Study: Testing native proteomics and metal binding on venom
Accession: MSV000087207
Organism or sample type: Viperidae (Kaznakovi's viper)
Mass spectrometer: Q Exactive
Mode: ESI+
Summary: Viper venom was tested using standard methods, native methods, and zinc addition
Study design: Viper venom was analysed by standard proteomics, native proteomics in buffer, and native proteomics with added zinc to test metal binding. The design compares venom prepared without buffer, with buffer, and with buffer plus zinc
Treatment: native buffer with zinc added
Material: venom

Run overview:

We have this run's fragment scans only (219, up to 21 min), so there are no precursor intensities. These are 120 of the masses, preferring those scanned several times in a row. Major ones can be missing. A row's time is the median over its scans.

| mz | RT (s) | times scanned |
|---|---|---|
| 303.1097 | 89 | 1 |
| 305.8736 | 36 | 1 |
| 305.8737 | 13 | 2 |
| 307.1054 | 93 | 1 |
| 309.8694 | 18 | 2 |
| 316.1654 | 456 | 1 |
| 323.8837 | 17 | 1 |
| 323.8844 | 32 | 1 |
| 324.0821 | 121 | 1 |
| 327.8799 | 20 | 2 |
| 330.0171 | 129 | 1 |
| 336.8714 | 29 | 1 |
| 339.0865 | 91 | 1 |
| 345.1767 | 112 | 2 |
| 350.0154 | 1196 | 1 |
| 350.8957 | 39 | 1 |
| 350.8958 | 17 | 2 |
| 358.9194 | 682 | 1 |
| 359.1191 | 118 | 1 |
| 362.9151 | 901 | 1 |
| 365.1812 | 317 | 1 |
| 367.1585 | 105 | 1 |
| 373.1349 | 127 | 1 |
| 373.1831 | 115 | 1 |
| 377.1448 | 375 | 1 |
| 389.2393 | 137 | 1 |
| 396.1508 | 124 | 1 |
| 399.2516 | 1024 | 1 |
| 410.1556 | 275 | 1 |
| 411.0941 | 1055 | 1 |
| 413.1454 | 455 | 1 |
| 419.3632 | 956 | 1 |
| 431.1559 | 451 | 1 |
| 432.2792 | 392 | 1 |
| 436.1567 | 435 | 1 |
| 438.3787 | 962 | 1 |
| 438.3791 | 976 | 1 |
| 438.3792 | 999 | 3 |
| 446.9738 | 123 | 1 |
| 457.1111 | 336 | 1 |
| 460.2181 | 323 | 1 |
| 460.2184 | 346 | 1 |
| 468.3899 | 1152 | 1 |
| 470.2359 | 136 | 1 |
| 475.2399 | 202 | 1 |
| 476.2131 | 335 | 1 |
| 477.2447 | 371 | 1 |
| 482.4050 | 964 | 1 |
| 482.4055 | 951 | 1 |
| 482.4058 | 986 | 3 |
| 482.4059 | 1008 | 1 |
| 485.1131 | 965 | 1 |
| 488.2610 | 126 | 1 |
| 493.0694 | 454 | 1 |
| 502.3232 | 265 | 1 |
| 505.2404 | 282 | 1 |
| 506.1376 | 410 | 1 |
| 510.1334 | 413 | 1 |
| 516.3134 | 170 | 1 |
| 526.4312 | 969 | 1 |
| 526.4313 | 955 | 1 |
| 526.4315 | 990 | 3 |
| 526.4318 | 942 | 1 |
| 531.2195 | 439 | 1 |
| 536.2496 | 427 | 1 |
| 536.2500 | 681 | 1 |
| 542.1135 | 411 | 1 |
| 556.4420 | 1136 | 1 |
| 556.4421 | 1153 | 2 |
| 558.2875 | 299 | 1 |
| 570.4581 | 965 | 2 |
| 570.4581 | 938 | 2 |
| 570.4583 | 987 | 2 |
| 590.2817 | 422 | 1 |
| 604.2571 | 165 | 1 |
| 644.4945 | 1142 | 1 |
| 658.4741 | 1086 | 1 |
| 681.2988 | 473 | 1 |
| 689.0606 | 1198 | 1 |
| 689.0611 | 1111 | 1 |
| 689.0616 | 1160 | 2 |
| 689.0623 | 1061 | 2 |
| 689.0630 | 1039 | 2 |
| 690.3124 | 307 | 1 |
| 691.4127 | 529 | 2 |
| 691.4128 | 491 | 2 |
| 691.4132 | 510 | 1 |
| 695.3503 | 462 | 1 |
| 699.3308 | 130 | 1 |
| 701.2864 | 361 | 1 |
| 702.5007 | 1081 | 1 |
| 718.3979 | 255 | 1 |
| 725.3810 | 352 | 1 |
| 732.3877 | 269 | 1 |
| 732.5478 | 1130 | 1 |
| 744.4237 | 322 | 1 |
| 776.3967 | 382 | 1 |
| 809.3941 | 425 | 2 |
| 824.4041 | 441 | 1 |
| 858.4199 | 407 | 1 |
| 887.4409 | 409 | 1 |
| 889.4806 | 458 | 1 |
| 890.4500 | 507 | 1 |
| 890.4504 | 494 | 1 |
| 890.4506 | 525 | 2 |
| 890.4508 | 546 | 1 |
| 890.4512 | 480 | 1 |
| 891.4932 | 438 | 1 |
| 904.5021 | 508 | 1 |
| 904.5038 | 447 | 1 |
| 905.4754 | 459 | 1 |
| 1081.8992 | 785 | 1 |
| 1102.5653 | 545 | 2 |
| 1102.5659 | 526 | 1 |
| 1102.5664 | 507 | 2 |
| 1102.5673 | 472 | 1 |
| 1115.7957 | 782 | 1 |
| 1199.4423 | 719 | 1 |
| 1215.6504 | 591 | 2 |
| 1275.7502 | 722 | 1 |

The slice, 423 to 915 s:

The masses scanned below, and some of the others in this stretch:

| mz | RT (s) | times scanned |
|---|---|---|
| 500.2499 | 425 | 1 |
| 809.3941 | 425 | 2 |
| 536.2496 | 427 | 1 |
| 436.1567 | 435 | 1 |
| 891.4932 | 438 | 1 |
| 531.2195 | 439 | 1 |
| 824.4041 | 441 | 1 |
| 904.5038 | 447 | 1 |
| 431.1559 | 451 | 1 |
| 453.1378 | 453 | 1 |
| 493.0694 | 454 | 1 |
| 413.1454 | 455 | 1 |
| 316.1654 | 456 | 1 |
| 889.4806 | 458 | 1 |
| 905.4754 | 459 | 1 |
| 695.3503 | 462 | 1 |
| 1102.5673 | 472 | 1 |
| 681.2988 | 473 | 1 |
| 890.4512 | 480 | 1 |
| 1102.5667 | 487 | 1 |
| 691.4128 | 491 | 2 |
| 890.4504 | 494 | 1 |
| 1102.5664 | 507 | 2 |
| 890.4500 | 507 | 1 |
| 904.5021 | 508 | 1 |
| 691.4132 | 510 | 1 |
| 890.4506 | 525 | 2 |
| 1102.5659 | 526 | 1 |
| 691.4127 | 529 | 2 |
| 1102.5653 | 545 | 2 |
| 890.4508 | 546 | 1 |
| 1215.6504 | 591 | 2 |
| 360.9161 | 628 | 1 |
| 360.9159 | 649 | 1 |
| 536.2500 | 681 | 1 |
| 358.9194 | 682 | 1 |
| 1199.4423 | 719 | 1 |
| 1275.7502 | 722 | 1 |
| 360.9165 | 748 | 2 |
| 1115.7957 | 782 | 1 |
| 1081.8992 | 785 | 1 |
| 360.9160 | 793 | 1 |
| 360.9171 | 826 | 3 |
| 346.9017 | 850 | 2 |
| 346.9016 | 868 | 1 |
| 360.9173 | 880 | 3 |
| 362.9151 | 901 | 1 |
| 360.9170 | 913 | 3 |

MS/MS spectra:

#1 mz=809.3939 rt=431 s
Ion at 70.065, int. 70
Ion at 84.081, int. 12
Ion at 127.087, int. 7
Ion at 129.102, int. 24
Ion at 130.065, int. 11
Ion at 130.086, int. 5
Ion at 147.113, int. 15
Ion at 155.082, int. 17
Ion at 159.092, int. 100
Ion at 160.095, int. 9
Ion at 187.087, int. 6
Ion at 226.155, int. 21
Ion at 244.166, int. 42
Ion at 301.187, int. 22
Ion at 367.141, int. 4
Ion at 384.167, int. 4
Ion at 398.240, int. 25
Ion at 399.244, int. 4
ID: Ion formula C38H53N10O10+; adduct and structure open. Confidence 0.95.
Peaks:
- 187.087 = C11H11N2O+
- 159.092 = C10H11N2+
- 155.082 = C7H11N2O2+
- 147.113 = C6H15N2O2+
- 130.086 = C6H12NO2+
- 130.065 = C9H8N+
- 129.102 = C6H13N2O+
- 127.087 = C6H11N2O+
- 84.081 = C5H10N+
- 70.065 = C4H8N+

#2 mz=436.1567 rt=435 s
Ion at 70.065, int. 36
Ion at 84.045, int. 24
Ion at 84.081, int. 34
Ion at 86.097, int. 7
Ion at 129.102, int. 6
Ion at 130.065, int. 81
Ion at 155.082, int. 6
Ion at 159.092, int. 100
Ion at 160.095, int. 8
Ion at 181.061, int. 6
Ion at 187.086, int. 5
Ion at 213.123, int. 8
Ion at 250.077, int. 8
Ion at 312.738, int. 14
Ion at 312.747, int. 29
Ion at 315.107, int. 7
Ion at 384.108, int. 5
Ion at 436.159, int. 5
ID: Small ions: 86.097 C5H12N+, 84.081 C5H10N+, 70.065 C4H8N+. Often a marker: 84.081 (lysine or pipecolate immonium), 70.065 (proline immonium); isomers are possible. No formula scored well. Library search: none.

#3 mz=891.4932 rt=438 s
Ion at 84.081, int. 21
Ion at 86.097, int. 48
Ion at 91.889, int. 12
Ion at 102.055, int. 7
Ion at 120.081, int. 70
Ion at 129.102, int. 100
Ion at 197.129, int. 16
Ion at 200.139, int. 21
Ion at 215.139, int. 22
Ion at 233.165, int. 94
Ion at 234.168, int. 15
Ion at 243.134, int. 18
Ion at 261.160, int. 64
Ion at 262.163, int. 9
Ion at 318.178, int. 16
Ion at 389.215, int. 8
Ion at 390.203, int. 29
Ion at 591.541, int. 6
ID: Small ions: 102.055 C4H8NO2+, 86.097 C5H12N+, 84.081 C5H10N+. Often a marker: 86.097 (leucine or isoleucine immonium), 84.081 (lysine or pipecolate immonium); isomers are possible. No formula scored well. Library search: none.

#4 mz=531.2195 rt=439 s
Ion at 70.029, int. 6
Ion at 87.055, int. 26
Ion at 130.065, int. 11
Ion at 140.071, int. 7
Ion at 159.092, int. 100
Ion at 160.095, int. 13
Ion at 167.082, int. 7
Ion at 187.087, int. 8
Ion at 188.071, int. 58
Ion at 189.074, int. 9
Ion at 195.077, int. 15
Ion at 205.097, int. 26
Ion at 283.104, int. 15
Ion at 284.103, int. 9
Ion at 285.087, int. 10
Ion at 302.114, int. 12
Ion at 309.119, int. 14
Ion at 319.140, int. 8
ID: Likely formula C24H30N6O8 ([M+H]+, ion C24H31N6O8+). Confidence 0.98.
Peaks:
- 309.119 = C13H17N4O5+
- 302.114 = C15H16N3O4+
- 284.103 = C15H14N3O3+
- 283.104 = C11H15N4O5+
- 205.097 = C11H13N2O2+
- 195.077 = C9H11N2O3+
- 188.071 = C11H10NO2+
- 187.087 = C11H11N2O+
- 167.082 = C8H11N2O2+
- 159.092 = C10H11N2+
- 140.071 = C7H10NO2+
- 130.065 = C9H8N+
- 87.055 = C3H7N2O+
- 70.029 = C3H4NO+
Ranked candidates for C24H30N6O8 [M+H]+:
- CC(O)C(NC(=O)C1CCC(=O)N1)C(=O)NC(CC(N)=O)C(=O)NC(Cc1c[nH]c2ccccc12)C(=O)O (in silico): 17%
- none of these: 83%

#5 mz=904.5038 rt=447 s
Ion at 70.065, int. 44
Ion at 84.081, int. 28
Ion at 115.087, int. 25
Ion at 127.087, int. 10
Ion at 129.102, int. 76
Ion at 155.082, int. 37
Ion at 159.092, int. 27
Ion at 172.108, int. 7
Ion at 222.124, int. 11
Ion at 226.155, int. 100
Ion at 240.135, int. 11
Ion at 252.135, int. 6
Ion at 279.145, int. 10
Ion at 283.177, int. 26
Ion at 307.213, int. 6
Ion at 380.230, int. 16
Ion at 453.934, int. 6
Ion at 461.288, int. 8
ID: Likely formula C45H65N11O9 ([M+H]+, ion C45H66N11O9+). Confidence 0.96. Likely class: Carboxylic acids and derivatives.
Peaks:
- 252.135 = C12H18N3O3+
- 240.135 = C11H18N3O3+
- 226.155 = C11H20N3O2+
- 222.124 = C11H16N3O2+
- 172.108 = C7H14N3O2+
- 159.092 = C10H11N2+
- 155.082 = C7H11N2O2+
- 129.102 = C6H13N2O+
- 127.087 = C6H11N2O+
- 115.087 = C5H11N2O+
- 84.081 = C5H10N+
- 70.065 = C4H8N+

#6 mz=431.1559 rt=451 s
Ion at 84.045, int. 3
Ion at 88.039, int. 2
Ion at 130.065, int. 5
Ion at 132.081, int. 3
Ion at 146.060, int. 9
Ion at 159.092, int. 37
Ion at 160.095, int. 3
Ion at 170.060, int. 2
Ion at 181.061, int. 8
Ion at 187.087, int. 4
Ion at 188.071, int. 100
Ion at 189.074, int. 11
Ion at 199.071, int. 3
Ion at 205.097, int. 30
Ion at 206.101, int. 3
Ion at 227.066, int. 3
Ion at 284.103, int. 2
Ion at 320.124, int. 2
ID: Likely formula C20H22N4O7 ([M+H]+, ion C20H23N4O7+). Confidence 0.99. Likely class: Carboxylic acids and derivatives.
Peaks:
- 205.097 = C11H13N2O2+
- 188.071 = C11H10NO2+
- 181.061 = C8H9N2O3+
- 159.092 = C10H11N2+
- 146.060 = C9H8NO+
- 130.065 = C9H8N+
Ranked candidates:
- O=C(O)CC(NC(=O)C1CCC(=O)N1)C(=O)NC(Cc1c[nH]c2ccccc12)C(=O)O as [M+H]+ (in silico): 18%
- NC(CCC(=O)O)C(=O)NC(CC(=O)O)C(=O)NC(Cc1c[nH]c2ccccc12)C(=O)O as [M+H-H2O]+: 6%
- none of these: 76%

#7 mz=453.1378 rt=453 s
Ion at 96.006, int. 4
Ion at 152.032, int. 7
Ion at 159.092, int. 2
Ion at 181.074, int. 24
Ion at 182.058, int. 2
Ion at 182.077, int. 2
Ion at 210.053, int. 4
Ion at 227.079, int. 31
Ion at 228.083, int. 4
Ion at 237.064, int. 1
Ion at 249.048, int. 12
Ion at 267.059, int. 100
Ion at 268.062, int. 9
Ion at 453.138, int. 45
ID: Comes out with scan 6, and together they fit one molecule, C20H22N4O7, as [M+H]+ there and [M+Na]+ here. That would make the ion C20H22N4NaO7+.

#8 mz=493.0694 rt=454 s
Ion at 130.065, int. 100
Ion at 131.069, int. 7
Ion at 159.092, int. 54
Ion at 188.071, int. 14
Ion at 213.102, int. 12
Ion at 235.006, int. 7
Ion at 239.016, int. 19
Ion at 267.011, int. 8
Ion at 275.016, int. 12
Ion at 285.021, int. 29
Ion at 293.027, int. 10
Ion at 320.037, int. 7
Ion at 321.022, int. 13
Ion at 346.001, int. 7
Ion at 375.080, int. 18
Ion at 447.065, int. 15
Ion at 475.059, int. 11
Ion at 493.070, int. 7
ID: Neutral losses: H2O to 475.059, CH2O2 to 447.065. Ranked ion formulas (unconfirmed): C20H17N2O13+ 0.28; C13H22N2O16P+ 0.12. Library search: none.

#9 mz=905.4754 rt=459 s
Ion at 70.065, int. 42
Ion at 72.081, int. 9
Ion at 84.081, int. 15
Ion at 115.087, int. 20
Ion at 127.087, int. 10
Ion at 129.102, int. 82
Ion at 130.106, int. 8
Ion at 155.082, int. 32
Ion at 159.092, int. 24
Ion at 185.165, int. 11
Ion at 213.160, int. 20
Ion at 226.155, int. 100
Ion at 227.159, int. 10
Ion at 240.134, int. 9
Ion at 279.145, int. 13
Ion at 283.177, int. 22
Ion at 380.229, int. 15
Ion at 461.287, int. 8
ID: Small ions: 115.087 C5H11N2O+, 84.081 C5H10N+, 72.081 C4H10N+, 70.065 C4H8N+. Often a marker: 70.065 (proline immonium); isomers are possible. No formula scored well. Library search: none.

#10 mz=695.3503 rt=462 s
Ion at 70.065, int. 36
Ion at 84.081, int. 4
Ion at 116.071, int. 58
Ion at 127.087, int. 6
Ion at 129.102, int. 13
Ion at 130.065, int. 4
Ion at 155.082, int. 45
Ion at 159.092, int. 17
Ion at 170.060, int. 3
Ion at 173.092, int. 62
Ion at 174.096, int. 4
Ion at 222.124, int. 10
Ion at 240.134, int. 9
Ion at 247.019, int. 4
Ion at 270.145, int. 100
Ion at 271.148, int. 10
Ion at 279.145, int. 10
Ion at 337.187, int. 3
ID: Small ions: 116.071 C5H10NO2+, 70.065 C4H8N+. Often a marker: 70.065 (proline immonium); isomers are possible. No formula scored well. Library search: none.

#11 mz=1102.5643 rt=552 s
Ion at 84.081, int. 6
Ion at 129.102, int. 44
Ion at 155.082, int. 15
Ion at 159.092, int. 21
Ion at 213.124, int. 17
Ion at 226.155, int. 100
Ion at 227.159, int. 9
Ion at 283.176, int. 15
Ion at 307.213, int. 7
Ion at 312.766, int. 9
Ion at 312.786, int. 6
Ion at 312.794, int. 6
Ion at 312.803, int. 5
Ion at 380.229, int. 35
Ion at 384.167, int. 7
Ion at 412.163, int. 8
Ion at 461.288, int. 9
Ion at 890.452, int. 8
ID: Likely formula C53H75N13O13 ([M+H]+, ion C53H76N13O13+). Confidence 0.87.
Peaks:
- 213.124 = C10H17N2O3+
- 159.092 = C10H11N2+
- 155.082 = C7H11N2O2+
- 129.102 = C6H13N2O+
- 84.081 = C5H10N+

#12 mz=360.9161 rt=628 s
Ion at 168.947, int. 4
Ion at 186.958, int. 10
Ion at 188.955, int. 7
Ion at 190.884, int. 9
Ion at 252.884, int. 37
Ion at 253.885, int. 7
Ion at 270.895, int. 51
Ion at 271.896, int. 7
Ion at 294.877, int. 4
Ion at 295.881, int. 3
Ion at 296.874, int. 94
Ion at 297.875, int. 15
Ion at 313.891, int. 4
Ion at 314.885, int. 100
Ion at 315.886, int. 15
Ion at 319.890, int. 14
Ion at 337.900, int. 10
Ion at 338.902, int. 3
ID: Reads as inorganic or metal-containing ion. Confidence 0.80.

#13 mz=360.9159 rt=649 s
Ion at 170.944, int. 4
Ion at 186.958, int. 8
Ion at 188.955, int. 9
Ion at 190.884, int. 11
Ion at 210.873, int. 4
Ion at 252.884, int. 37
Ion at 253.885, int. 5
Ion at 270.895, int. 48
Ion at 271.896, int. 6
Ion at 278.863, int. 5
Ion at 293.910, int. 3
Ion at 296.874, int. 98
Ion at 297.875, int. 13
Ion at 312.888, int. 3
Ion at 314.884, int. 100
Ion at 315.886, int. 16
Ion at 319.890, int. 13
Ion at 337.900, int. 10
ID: Reads as inorganic or metal-containing ion. Confidence 0.80.

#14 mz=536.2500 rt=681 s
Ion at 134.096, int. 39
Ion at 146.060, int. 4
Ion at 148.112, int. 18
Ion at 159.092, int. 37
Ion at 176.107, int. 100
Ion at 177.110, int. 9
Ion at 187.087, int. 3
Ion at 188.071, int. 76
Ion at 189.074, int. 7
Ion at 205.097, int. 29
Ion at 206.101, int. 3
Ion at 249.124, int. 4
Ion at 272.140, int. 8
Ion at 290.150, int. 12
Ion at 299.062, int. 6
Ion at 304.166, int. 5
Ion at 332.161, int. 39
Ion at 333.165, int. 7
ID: Best ion formula, uncertain: C28H34N5O6+. Confidence 0.58.
Peaks:
- 332.161 = C17H22N3O4+
- 304.166 = C16H22N3O3+
- 290.150 = C15H20N3O3+
- 272.140 = C15H18N3O2+
- 249.124 = C13H17N2O3+
- 205.097 = C11H13N2O2+
- 188.071 = C11H10NO2+
- 176.107 = C11H14NO+
- 159.092 = C10H11N2+
- 148.112 = C10H14N+
- 146.060 = C9H8NO+
- 134.096 = C9H12N+

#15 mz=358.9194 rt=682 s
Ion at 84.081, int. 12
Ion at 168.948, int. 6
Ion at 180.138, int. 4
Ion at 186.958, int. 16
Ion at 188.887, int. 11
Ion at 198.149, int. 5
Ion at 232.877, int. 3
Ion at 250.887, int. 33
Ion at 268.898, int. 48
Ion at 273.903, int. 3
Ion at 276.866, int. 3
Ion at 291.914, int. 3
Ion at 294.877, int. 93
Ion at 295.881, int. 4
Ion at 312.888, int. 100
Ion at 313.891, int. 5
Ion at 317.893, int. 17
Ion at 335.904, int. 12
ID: Reads as inorganic or metal-containing ion. Confidence 0.80.

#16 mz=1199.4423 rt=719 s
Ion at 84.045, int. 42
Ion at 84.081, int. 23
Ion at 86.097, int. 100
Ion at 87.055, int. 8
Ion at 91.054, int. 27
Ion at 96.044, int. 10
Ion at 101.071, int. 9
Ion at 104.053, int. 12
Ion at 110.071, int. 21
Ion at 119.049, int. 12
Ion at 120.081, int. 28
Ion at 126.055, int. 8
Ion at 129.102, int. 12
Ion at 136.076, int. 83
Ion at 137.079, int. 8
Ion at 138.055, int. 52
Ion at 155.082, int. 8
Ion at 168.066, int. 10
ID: Small ions: 101.071 C4H9N2O+, 87.055 C3H7N2O+, 86.097 C5H12N+, 84.081 C5H10N+. Often a marker: 86.097 (leucine or isoleucine immonium), 84.081 (lysine or pipecolate immonium); isomers are possible. No formula scored well. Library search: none.

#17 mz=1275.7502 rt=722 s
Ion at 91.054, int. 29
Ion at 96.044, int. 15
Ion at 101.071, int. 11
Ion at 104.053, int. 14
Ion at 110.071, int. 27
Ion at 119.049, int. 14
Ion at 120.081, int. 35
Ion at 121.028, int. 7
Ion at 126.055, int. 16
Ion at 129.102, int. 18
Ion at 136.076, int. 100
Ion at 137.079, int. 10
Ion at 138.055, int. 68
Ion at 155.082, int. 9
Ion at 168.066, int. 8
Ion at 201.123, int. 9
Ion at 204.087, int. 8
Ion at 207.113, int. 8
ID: Small ions: 101.071 C4H9N2O+. No formula scored well. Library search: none.

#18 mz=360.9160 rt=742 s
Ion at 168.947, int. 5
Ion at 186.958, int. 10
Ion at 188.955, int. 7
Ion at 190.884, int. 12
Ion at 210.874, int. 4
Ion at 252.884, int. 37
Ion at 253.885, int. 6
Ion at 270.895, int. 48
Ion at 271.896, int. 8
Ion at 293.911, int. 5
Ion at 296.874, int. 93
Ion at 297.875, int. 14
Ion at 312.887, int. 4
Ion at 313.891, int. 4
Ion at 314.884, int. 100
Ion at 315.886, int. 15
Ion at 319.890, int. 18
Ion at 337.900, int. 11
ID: Reads as inorganic or metal-containing ion. Confidence 0.80.

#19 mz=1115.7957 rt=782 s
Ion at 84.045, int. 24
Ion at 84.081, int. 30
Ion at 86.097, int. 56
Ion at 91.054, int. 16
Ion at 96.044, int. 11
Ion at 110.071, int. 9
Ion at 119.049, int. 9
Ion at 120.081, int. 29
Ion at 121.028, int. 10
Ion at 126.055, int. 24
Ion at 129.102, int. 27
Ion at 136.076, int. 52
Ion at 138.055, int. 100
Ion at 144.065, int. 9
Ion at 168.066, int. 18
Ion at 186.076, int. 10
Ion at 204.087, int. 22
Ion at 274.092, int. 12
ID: Small ions: 86.097 C5H12N+, 84.081 C5H10N+. Often a marker: 86.097 (leucine or isoleucine immonium), 84.081 (lysine or pipecolate immonium); isomers are possible. No formula scored well. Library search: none.

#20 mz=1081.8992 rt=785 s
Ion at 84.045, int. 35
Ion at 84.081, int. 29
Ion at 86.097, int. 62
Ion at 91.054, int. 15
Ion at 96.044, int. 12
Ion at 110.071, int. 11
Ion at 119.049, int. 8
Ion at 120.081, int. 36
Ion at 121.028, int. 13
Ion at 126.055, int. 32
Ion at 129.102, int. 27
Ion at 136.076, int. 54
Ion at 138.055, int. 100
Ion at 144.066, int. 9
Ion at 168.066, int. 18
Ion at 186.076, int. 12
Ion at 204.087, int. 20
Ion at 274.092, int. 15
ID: Small ions: 86.097 C5H12N+, 84.081 C5H10N+. Often a marker: 86.097 (leucine or isoleucine immonium), 84.081 (lysine or pipecolate immonium); isomers are possible. No formula scored well. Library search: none.

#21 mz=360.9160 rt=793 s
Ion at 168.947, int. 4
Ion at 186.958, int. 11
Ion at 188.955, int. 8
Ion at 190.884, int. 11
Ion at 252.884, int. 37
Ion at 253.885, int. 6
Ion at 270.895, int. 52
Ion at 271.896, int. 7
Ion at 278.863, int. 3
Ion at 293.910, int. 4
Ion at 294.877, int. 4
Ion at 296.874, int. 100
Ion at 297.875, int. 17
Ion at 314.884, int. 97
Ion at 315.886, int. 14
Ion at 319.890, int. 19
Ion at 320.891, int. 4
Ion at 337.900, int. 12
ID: Reads as inorganic or metal-containing ion. Confidence 0.80.

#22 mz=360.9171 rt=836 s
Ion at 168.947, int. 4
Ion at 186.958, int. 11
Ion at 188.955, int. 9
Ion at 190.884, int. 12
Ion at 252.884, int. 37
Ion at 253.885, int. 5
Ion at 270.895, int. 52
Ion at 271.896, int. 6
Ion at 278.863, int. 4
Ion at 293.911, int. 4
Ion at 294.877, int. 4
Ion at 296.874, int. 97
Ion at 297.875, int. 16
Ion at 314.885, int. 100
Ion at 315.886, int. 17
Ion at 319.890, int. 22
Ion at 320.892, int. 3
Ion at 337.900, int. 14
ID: Reads as inorganic or metal-containing ion. Confidence 0.80.

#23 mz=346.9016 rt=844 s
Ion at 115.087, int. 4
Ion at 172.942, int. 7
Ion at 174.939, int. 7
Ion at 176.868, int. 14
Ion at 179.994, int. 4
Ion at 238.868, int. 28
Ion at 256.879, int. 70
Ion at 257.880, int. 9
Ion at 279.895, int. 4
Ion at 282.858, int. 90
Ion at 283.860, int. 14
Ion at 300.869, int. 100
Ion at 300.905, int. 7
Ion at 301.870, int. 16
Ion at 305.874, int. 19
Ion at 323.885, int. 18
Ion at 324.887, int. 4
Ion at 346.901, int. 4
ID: Reads as inorganic or metal-containing ion. Confidence 0.80.

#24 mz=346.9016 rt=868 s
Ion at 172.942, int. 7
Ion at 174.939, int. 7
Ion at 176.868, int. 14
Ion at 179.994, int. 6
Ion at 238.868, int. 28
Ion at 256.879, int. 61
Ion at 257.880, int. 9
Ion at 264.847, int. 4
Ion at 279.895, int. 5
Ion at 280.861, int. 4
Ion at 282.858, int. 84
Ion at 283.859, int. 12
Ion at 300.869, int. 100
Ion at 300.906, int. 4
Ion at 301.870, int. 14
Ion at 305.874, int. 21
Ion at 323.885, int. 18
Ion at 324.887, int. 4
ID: Reads as inorganic or metal-containing ion. Confidence 0.80.

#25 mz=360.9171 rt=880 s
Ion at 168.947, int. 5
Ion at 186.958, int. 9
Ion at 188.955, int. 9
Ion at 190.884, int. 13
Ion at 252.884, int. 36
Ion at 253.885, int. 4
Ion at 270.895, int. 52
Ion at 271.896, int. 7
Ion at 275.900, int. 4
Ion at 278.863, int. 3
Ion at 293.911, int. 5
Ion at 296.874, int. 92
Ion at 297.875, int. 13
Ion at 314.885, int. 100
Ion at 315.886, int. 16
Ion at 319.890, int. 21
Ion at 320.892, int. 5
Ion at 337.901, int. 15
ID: Reads as inorganic or metal-containing ion. Confidence 0.80.

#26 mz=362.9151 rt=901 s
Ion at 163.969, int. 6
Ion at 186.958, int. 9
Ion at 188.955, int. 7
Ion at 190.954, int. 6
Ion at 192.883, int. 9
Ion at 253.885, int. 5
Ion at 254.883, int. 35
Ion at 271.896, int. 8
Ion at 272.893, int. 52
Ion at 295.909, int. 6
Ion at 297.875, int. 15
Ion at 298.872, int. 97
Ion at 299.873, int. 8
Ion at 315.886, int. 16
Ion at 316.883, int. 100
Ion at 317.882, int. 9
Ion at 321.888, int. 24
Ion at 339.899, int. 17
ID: Reads as inorganic or metal-containing ion. Confidence 0.80.

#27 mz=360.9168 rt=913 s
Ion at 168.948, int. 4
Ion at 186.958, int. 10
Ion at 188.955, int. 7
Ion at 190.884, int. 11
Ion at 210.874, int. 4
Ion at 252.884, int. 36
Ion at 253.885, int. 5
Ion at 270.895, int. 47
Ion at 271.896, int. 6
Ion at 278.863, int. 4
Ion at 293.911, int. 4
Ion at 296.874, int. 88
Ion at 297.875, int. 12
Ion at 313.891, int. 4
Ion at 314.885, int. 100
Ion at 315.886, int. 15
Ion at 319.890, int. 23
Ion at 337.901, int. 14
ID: Reads as inorganic or metal-containing ion. Confidence 0.80.

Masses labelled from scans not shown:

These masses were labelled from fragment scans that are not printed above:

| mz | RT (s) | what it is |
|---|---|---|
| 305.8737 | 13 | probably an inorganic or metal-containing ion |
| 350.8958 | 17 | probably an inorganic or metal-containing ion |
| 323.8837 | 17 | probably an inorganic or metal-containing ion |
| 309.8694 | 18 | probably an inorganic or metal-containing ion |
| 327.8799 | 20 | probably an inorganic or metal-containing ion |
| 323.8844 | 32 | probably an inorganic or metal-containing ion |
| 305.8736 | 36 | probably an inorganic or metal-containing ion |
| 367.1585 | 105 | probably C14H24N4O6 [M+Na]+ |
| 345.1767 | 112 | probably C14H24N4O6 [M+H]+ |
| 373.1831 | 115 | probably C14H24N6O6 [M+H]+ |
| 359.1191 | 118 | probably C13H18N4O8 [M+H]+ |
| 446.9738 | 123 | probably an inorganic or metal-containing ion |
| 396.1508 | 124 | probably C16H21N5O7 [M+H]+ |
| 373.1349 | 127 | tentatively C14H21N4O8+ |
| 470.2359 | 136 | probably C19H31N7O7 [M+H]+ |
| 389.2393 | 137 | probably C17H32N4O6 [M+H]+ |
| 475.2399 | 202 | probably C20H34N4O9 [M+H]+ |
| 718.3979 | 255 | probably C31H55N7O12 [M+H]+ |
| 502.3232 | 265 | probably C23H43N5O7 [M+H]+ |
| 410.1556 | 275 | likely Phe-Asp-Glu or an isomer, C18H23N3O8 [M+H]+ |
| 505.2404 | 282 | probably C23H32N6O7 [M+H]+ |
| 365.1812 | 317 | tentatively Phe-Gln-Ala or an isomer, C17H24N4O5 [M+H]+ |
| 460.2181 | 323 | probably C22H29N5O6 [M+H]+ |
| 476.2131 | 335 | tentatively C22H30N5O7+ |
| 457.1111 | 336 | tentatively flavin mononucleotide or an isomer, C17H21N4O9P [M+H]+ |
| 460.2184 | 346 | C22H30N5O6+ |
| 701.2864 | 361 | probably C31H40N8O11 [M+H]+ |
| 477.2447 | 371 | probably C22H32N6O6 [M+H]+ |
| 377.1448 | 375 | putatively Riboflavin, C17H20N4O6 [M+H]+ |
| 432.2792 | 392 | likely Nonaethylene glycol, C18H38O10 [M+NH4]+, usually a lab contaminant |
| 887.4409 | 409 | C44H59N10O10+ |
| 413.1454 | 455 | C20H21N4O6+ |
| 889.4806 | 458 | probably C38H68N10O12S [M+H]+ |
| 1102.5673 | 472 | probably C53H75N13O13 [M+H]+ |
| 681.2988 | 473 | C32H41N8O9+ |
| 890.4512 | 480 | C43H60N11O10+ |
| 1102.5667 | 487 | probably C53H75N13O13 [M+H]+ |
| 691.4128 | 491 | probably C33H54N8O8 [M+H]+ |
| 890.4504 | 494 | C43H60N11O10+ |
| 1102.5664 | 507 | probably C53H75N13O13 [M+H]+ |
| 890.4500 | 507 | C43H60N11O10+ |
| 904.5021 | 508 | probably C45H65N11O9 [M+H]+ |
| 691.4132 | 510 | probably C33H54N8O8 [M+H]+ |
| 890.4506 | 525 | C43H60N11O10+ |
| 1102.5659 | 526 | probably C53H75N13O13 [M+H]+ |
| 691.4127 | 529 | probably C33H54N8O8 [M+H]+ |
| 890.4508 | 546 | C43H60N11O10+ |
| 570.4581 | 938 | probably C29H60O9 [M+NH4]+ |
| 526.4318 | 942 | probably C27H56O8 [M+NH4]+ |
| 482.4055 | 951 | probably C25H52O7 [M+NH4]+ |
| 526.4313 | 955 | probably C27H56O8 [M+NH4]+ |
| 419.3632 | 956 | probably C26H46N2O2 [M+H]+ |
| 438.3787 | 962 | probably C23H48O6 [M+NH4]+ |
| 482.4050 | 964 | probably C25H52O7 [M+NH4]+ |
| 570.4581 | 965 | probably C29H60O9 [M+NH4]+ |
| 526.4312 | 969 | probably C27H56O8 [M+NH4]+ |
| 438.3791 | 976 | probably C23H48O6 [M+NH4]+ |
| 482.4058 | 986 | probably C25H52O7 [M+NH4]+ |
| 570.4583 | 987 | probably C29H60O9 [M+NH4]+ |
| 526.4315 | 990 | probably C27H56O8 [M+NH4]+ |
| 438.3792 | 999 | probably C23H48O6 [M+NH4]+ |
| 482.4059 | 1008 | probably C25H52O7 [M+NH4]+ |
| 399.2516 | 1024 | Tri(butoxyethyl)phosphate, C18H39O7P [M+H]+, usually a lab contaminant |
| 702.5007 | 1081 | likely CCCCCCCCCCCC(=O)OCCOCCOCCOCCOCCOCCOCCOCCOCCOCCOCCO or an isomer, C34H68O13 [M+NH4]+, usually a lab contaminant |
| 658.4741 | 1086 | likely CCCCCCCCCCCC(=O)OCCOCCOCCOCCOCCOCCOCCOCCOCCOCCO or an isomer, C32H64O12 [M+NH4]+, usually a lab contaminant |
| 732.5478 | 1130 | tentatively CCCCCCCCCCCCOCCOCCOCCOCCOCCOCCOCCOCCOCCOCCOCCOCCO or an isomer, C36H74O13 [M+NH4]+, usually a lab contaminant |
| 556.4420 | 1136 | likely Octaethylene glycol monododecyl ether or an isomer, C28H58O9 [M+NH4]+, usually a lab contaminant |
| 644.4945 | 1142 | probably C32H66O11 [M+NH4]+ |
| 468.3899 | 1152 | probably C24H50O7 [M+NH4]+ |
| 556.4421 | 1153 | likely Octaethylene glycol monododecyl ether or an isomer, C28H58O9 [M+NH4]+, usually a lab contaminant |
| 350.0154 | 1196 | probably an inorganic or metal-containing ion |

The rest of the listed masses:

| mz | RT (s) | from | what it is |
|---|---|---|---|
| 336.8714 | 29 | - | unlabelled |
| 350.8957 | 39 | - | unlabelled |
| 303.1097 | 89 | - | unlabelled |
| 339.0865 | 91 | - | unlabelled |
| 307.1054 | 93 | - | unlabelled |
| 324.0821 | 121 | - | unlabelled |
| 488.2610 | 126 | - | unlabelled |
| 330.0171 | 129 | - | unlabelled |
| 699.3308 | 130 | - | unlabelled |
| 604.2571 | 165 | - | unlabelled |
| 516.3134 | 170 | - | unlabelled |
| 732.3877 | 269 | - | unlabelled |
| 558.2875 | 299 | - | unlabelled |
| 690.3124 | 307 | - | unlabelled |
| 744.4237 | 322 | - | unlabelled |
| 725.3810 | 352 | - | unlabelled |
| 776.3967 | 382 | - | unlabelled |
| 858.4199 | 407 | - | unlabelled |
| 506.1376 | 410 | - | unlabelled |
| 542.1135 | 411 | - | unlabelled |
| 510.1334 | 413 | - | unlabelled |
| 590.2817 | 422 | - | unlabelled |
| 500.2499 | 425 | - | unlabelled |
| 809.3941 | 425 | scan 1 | C38H53N10O10+ |
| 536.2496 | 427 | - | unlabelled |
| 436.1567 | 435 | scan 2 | unlabelled |
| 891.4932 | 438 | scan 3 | unlabelled |
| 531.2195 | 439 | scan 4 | probably C24H30N6O8 [M+H]+ |
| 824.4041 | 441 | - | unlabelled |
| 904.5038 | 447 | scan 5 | probably C45H65N11O9 [M+H]+ |
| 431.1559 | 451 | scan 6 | probably C20H22N4O7 [M+H]+ |
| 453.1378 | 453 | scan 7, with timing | probably [M+Na]+ of the molecule that gives 431.1559 (C20H22N4O7) |
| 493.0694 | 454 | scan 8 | unlabelled |
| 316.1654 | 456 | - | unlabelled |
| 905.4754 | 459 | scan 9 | unlabelled |
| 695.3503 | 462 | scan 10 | unlabelled |
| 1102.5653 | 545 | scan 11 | probably C53H75N13O13 [M+H]+ |
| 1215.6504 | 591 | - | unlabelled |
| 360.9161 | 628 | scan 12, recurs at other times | probably an inorganic or metal-containing ion (perhaps background, or a peak's tail) |
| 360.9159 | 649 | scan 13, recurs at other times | probably an inorganic or metal-containing ion (perhaps background, or a peak's tail) |
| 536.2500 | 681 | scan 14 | tentatively C28H34N5O6+ |
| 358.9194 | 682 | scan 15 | probably an inorganic or metal-containing ion |
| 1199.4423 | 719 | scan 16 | unlabelled |
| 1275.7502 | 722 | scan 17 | unlabelled |
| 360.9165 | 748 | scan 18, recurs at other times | probably an inorganic or metal-containing ion (perhaps background, or a peak's tail) |
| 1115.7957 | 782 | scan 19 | unlabelled |
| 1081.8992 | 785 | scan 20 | unlabelled |
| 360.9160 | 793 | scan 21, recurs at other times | probably an inorganic or metal-containing ion (perhaps background, or a peak's tail) |
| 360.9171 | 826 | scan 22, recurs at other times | probably an inorganic or metal-containing ion (perhaps background, or a peak's tail) |
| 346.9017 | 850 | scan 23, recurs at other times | probably an inorganic or metal-containing ion (perhaps background, or a peak's tail) |
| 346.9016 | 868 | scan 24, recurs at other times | probably an inorganic or metal-containing ion (perhaps background, or a peak's tail) |
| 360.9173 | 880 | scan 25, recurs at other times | probably an inorganic or metal-containing ion (perhaps background, or a peak's tail) |
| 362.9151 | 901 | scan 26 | probably an inorganic or metal-containing ion |
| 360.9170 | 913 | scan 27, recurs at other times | probably an inorganic or metal-containing ion (perhaps background, or a peak's tail) |
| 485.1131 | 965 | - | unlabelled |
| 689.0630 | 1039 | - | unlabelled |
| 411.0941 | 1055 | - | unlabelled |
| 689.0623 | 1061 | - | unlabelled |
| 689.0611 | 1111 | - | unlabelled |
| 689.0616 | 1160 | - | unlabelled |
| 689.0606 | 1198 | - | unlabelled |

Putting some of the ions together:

- At 451 s, 2 masses probably come from one molecule, C20H22N4O7: 431.1559 [M+H]+ and 453.1378 [M+Na]+.